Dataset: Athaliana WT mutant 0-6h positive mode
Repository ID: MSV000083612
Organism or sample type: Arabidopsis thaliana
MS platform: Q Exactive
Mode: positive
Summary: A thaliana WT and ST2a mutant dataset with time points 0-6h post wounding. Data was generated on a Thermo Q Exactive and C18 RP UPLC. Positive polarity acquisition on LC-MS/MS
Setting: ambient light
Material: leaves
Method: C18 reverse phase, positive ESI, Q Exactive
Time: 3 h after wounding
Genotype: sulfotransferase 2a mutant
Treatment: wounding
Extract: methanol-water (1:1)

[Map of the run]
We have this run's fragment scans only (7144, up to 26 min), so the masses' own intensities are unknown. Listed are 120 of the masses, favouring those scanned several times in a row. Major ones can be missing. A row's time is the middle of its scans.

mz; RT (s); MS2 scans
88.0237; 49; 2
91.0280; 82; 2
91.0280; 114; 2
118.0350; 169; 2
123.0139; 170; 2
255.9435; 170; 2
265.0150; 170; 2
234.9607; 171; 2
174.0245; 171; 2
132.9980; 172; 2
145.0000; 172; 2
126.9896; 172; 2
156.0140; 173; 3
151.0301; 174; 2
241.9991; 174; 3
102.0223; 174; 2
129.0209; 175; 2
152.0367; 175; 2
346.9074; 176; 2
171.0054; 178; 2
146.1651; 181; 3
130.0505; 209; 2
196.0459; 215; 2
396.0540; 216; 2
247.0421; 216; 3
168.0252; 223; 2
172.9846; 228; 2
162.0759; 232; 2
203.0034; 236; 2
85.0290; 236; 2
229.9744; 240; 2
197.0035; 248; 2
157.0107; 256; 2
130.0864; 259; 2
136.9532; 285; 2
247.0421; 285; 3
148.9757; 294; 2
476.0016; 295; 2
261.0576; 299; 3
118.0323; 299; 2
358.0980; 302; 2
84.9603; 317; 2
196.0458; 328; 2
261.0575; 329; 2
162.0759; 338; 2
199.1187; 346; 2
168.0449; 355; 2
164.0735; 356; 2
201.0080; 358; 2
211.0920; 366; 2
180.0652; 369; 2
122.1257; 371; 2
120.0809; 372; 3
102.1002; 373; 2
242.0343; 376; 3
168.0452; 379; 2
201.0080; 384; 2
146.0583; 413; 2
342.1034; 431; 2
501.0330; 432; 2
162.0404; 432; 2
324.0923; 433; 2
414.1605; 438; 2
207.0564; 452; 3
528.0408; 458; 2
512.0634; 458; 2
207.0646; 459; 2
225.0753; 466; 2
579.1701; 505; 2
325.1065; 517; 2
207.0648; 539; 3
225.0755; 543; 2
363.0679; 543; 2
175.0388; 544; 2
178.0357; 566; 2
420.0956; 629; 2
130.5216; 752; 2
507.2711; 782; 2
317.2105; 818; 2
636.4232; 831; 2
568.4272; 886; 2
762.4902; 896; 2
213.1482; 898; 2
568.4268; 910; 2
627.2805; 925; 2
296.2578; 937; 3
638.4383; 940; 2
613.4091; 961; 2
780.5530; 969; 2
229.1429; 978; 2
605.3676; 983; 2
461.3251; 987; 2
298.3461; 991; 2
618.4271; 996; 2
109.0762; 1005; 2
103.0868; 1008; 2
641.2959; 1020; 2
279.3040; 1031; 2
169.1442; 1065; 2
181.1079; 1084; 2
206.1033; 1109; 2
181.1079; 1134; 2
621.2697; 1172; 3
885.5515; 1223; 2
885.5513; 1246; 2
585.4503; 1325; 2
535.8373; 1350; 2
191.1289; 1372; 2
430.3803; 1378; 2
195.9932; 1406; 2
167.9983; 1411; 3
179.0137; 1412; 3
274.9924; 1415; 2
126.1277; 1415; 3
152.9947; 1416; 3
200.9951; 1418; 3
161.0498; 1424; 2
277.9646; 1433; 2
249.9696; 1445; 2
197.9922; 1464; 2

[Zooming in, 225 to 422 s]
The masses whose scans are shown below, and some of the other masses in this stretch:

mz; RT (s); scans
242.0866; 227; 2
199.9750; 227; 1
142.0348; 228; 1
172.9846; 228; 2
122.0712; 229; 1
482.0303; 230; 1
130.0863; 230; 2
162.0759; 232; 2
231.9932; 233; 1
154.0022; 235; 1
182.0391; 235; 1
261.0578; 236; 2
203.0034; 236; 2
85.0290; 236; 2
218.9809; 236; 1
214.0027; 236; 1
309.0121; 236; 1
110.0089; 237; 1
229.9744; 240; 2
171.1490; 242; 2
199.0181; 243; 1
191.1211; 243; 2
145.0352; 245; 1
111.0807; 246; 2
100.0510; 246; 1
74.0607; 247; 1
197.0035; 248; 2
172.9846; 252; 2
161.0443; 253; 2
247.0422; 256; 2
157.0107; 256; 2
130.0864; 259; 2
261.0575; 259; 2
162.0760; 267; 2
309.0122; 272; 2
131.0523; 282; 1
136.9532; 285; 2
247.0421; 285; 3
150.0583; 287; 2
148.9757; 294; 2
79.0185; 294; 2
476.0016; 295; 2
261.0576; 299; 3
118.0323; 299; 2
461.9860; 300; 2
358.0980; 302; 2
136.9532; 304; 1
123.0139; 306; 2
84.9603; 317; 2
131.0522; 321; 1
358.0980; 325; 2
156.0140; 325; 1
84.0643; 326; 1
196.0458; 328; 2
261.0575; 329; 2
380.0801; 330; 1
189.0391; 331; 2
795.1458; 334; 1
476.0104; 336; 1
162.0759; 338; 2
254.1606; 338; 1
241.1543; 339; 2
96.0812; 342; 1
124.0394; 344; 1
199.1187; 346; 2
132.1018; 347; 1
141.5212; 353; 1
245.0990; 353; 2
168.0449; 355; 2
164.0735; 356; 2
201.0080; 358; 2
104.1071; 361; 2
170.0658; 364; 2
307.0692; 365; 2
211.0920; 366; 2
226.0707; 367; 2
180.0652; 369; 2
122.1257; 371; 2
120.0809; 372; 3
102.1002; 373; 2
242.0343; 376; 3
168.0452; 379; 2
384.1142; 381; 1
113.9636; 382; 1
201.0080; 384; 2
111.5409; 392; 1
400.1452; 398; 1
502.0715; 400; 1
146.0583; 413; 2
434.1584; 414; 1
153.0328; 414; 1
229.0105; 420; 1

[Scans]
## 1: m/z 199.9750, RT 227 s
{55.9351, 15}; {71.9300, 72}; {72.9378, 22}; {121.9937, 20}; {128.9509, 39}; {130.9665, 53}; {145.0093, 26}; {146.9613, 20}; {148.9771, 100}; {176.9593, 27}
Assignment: Reads as inorganic or metal-containing ion. (p = 0.80)

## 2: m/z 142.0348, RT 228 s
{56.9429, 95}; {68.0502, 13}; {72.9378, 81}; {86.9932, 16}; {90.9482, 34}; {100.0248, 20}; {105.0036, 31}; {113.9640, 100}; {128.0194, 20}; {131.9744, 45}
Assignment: Mass differences fit C2H2O to 100.0248. By mass alone: 68.0502 C4H6N+.

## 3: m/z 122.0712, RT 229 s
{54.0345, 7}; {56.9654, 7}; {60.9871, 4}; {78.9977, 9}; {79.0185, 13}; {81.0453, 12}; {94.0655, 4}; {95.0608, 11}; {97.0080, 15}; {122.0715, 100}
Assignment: Ion formula C6H8N3+; adduct and structure open. This scan alone may not settle the call.

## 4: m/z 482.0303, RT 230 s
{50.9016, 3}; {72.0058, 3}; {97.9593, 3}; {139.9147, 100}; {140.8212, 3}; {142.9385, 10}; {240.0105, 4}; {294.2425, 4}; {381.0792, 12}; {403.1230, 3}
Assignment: Reads as inorganic or metal-containing ion. (p = 0.80)

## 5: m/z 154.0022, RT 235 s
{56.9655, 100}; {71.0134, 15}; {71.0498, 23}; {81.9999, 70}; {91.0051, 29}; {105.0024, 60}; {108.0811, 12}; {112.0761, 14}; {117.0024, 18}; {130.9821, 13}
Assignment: No confident match or formula.

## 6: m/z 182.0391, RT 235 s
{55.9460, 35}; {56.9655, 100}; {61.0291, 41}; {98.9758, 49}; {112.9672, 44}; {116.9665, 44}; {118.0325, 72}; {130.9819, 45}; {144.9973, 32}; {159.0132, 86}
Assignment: Reads as inorganic or metal-containing ion. (p = 0.80)

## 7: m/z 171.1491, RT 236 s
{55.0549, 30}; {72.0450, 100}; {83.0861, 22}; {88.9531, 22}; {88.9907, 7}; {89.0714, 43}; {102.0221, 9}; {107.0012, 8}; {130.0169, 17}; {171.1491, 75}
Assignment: C9H19N2O+; most likely C9H18N2O as [M+H]+. No structure assigned. (p = 0.89).
Chance of each structure for C9H18N2O [M+H]+: 3-Cyclohexyl-1,1-dimethylurea, CN(C)C(=O)NC1CCCCC1, p=24% | other, p=76%
Fragment ions: 171.1491 precursor | 89.0714 C3H9N2O+ (loss of C6H10) | 83.0861 C6H11+ (loss of C3H8N2O) | 72.0450 C3H6NO+ (loss of C6H13N) | 55.0549 C4H7+

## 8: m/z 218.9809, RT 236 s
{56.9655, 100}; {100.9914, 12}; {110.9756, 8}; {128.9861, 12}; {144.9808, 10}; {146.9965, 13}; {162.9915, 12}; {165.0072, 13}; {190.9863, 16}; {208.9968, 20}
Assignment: Likely calcium adduct ion: CaC5H7O7+. (p = 0.85)

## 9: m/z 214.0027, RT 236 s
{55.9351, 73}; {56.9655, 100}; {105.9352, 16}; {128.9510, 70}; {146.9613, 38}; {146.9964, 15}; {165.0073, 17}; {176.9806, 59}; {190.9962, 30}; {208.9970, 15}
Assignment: Reads as inorganic or metal-containing ion. (p = 0.80)

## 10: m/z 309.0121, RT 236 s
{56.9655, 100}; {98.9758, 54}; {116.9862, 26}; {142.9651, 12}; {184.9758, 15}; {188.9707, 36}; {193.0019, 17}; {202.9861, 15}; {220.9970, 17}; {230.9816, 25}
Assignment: Reads as inorganic or metal-containing ion. (p = 0.80)

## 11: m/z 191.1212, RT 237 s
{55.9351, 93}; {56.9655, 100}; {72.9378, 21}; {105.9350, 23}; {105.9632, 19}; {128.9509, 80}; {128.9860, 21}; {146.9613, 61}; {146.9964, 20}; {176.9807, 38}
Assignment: No annotation.

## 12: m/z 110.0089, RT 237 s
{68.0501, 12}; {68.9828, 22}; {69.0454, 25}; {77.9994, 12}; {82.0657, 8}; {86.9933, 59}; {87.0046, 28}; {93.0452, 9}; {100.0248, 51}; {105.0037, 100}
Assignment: Likely magnesium adduct ion: MgC3H4NO2+. (p = 0.83)

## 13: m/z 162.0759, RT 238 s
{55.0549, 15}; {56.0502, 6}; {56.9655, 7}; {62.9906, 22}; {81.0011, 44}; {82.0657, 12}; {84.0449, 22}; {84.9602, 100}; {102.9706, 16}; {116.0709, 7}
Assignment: C6H12NO4+; most likely C6H11NO4 as [M+H]+. No structure assigned. Some main peaks are unassigned, so the spectrum may be mixed.

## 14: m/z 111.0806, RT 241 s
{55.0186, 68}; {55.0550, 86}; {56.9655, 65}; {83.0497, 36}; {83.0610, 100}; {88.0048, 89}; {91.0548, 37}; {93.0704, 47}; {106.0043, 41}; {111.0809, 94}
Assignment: Mass differences fit H2O to 93.0704, C2H4 to 83.0497, C4H8 to 55.0186. By mass alone: 93.0704 C7H9+, 83.0610 C4H7N2+, 83.0497 C5H7O+, 55.0550 C4H7+, 55.0186 C3H3O+.

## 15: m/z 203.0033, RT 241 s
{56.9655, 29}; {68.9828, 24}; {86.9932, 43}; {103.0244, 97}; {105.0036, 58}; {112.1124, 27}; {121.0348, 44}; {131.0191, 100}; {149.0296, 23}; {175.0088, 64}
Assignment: Mass differences fit CO to 175.0088.

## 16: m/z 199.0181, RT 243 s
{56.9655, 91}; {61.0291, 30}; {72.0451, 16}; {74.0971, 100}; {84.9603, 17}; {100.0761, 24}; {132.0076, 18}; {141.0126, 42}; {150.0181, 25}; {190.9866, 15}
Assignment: By mass alone: 72.0451 C3H6NO+, 61.0291 C2H5O2+.

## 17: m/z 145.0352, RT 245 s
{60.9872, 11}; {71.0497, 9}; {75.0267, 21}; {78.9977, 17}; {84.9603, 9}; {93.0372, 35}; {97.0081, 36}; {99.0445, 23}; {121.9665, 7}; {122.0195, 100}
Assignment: No confident match or formula.

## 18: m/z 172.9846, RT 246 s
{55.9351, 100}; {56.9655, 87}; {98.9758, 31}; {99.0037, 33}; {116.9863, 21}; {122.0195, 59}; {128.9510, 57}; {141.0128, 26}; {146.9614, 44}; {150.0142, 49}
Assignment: Reads as inorganic or metal-containing ion. This scan alone may not settle the call. (p = 0.78)

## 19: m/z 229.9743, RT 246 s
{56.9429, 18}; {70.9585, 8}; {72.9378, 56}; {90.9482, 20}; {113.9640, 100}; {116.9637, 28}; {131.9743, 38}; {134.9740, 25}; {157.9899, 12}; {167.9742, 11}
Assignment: Reads as inorganic or metal-containing ion. (p = 0.80)

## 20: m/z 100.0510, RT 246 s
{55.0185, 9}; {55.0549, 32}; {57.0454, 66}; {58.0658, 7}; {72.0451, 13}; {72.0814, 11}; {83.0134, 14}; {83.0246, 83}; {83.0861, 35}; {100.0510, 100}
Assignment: Tentative composition C3H6N3O+. (p = 0.80).
Fragment ions: 100.0510 precursor | 83.0246 C3H3N2O+ (loss of NH3) | 57.0454 C2H5N2+ (loss of HNCO)

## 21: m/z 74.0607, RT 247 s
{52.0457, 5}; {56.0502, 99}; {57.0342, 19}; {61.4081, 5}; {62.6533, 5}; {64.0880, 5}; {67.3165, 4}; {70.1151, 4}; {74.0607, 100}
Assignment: Ion formula C3H8NO+; adduct and structure open. (p = 0.90).
Chance of each structure for C3H7NO [M+H]+: N-Methylacetamide, CNC(C)=O, p=7% | 3-methylaziridin-2-ol, CC1NC1O, p=6% | Aminoacetone, CC(=O)CN, p=4% | 2-aminoprop-2-en-1-ol, C=C(N)CO, p=4% | 1-(methylideneamino)ethanol, C=NC(C)O, p=4% | other, p=75%
Fragment ions: 74.0607 precursor | 57.0342 C3H5O+ (loss of NH3) | 56.0502 C3H6N+ (loss of H2O)

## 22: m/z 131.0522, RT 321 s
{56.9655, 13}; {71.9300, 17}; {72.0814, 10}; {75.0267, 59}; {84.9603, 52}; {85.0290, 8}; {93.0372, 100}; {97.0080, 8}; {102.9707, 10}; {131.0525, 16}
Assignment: Tentative composition C6H11OS+. The call may need more than this one scan. (p = 0.77).
Fragment ions: 131.0525 precursor | 93.0372 C3H9OS+ (loss of C3H2) | 75.0267 C3H7S+ (loss of C3H4O)

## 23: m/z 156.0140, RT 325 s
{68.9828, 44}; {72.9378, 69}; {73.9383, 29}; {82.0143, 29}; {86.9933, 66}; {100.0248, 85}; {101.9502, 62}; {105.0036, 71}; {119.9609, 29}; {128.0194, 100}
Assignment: Mass differences fit CO to 128.0194, C2H2O3 to 82.0143.

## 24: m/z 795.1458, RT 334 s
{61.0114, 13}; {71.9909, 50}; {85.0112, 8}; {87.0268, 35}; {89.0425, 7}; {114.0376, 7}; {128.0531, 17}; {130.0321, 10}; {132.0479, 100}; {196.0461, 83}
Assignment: Unassigned.

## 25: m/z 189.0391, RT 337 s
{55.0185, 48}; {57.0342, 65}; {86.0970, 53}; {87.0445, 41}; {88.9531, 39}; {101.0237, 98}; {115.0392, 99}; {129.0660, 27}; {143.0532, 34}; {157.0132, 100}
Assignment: Mass differences fit CH4O to 157.0132, C2H2O3 to 115.0392. By mass alone: 115.0392 C5H7O3+, 101.0237 C4H5O3+, 87.0445 C4H7O2+, 57.0342 C3H5O+, 55.0185 C3H3O+.

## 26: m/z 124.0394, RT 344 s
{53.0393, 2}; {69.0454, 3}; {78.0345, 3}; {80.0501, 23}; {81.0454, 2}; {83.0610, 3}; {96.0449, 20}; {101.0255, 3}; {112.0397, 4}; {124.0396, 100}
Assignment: Likely nicotinic acid, O=C(O)c1cccnc1 or a close isomer (C6H5NO2, [M+H]+). (p = 0.72). Likely class: Pyridines and derivatives.
Chance of each structure for C6H5NO2 [M+H]+: nicotinic acid, O=C(O)c1cccnc1, p=36% | Isonicotinic acid, O=C(O)c1ccncc1, p=7% | 1,4-dihydrofuro[3,4-b]pyrrol-6-one, O=C1OCc2cc[nH]c21, p=3% | other, p=54%
Fragment ions: 124.0396 precursor | 96.0449 C5H6NO+ (loss of CO) | 80.0501 C5H6N+ (loss of CO2) | 78.0345 C5H4N+ (loss of CH2O2) | 53.0393 C4H5+ (loss of C2HNO2)

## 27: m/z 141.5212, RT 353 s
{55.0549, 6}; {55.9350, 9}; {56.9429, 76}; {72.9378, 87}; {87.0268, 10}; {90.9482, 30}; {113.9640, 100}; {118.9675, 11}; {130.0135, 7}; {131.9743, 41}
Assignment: Reads as inorganic or metal-containing ion. (p = 0.80)

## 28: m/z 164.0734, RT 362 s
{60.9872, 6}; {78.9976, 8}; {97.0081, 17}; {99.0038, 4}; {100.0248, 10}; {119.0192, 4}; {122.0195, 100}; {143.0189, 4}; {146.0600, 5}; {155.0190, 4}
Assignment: Tentative composition C6H14NO2S+. This ion alone may not settle the call. Some main peaks are unassigned, so the spectrum may be mixed.

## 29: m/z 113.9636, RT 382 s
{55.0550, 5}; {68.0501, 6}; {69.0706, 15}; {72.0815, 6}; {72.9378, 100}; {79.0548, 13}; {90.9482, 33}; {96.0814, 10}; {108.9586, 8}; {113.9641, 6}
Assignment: Likely iron adduct ion: FeC2H4NO+. (p = 0.97)

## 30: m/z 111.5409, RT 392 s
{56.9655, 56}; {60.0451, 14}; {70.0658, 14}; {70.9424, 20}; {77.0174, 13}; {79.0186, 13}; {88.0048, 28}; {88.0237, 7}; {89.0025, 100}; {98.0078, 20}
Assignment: Unknown.

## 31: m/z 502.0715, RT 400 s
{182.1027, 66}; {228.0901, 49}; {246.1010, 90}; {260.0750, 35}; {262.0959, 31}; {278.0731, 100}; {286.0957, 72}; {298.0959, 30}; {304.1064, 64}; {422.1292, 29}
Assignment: Unassigned.

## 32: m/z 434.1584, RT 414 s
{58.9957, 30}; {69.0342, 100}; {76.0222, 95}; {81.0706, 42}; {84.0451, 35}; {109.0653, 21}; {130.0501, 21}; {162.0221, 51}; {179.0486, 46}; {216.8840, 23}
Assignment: Tentative composition C17H28N3O8S+. (p = 0.71). Likely class: Carboxylic acids and derivatives.
Fragment ions: 162.0221 C5H8NO3S+ | 130.0501 C5H8NO3+ | 109.0653 C7H9O+ | 84.0451 C4H6NO+ | 81.0706 C6H9+ | 76.0222 C2H6NS+ | 69.0342 C4H5O+ | 58.9957 C2H3S+

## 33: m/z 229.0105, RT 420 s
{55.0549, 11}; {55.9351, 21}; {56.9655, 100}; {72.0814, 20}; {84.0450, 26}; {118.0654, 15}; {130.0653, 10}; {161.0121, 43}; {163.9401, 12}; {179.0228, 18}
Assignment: No annotation.

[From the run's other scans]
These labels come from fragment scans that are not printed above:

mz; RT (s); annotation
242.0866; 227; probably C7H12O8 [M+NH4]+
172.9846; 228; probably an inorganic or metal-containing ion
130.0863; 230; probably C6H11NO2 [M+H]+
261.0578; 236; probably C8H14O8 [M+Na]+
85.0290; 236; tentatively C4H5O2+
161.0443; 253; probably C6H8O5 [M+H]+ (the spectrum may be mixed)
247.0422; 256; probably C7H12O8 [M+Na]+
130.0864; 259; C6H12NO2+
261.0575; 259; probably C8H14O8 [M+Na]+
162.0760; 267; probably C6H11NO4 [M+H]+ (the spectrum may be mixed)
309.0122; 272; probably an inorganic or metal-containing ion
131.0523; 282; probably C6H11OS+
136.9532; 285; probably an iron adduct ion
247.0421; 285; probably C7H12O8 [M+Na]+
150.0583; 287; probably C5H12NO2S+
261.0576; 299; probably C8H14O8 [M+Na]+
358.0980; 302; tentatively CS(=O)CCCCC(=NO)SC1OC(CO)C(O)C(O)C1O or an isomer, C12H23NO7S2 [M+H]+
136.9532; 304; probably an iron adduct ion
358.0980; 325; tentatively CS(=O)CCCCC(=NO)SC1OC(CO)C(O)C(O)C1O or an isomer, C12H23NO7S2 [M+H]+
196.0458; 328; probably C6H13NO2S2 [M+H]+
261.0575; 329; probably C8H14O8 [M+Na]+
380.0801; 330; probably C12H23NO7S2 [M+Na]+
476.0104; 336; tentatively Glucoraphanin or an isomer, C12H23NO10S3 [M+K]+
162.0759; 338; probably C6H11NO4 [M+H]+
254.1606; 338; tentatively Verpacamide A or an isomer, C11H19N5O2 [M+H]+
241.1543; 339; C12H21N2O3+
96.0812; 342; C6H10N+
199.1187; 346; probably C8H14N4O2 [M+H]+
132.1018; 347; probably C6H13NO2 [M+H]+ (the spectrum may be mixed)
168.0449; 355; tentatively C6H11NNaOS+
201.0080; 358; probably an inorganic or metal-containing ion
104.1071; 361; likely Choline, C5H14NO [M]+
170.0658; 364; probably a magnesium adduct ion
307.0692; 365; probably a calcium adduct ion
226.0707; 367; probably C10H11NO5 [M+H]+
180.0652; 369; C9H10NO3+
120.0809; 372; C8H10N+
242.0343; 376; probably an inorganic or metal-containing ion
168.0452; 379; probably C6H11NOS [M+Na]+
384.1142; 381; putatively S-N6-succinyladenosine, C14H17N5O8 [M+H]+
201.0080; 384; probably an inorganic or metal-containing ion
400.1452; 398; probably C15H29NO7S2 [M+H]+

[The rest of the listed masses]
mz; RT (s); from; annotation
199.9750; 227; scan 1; probably an inorganic or metal-containing ion
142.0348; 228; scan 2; not assigned
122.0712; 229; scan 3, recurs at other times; probably C6H8N3+ (perhaps background, or a peak's tail)
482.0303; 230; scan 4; probably an inorganic or metal-containing ion
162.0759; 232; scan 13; probably C6H11NO4 [M+H]+ (the spectrum may be mixed)
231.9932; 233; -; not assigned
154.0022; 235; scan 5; not assigned
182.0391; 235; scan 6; probably an inorganic or metal-containing ion
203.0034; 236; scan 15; not assigned
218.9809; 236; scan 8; probably a calcium adduct ion
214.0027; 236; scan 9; probably an inorganic or metal-containing ion
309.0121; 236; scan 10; probably an inorganic or metal-containing ion
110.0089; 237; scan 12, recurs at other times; probably a magnesium adduct ion (perhaps background, or a peak's tail)
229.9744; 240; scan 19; probably an inorganic or metal-containing ion
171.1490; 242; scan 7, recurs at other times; probably C9H18N2O [M+H]+ (perhaps background, or a peak's tail)
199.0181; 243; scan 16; not assigned
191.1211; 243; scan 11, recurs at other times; not assigned (perhaps background, or a peak's tail)
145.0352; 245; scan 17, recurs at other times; not assigned (perhaps background, or a peak's tail)
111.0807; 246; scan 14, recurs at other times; not assigned (perhaps background, or a peak's tail)
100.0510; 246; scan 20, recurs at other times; tentatively C3H6N3O+ (perhaps background, or a peak's tail)
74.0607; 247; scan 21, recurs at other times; C3H8NO+ (perhaps background, or a peak's tail)
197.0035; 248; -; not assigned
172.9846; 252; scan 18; probably an inorganic or metal-containing ion
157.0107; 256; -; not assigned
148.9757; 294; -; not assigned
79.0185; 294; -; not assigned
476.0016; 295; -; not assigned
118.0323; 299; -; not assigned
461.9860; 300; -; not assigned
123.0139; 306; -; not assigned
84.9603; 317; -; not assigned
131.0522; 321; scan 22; tentatively C6H11OS+
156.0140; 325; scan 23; not assigned
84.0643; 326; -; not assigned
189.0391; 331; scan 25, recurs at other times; not assigned (perhaps background, or a peak's tail)
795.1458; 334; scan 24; not assigned
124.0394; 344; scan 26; likely nicotinic acid or an isomer, C6H5NO2 [M+H]+
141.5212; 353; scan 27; probably an inorganic or metal-containing ion
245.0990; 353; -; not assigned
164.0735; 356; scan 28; tentatively C6H14NO2S+ (the spectrum may be mixed)
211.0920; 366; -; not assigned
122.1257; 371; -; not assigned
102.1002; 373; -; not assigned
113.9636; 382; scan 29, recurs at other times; probably an iron adduct ion (perhaps background, or a peak's tail)
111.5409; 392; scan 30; not assigned
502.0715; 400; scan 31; not assigned
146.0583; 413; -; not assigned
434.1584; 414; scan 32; tentatively C17H28N3O8S+
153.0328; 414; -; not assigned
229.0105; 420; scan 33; not assigned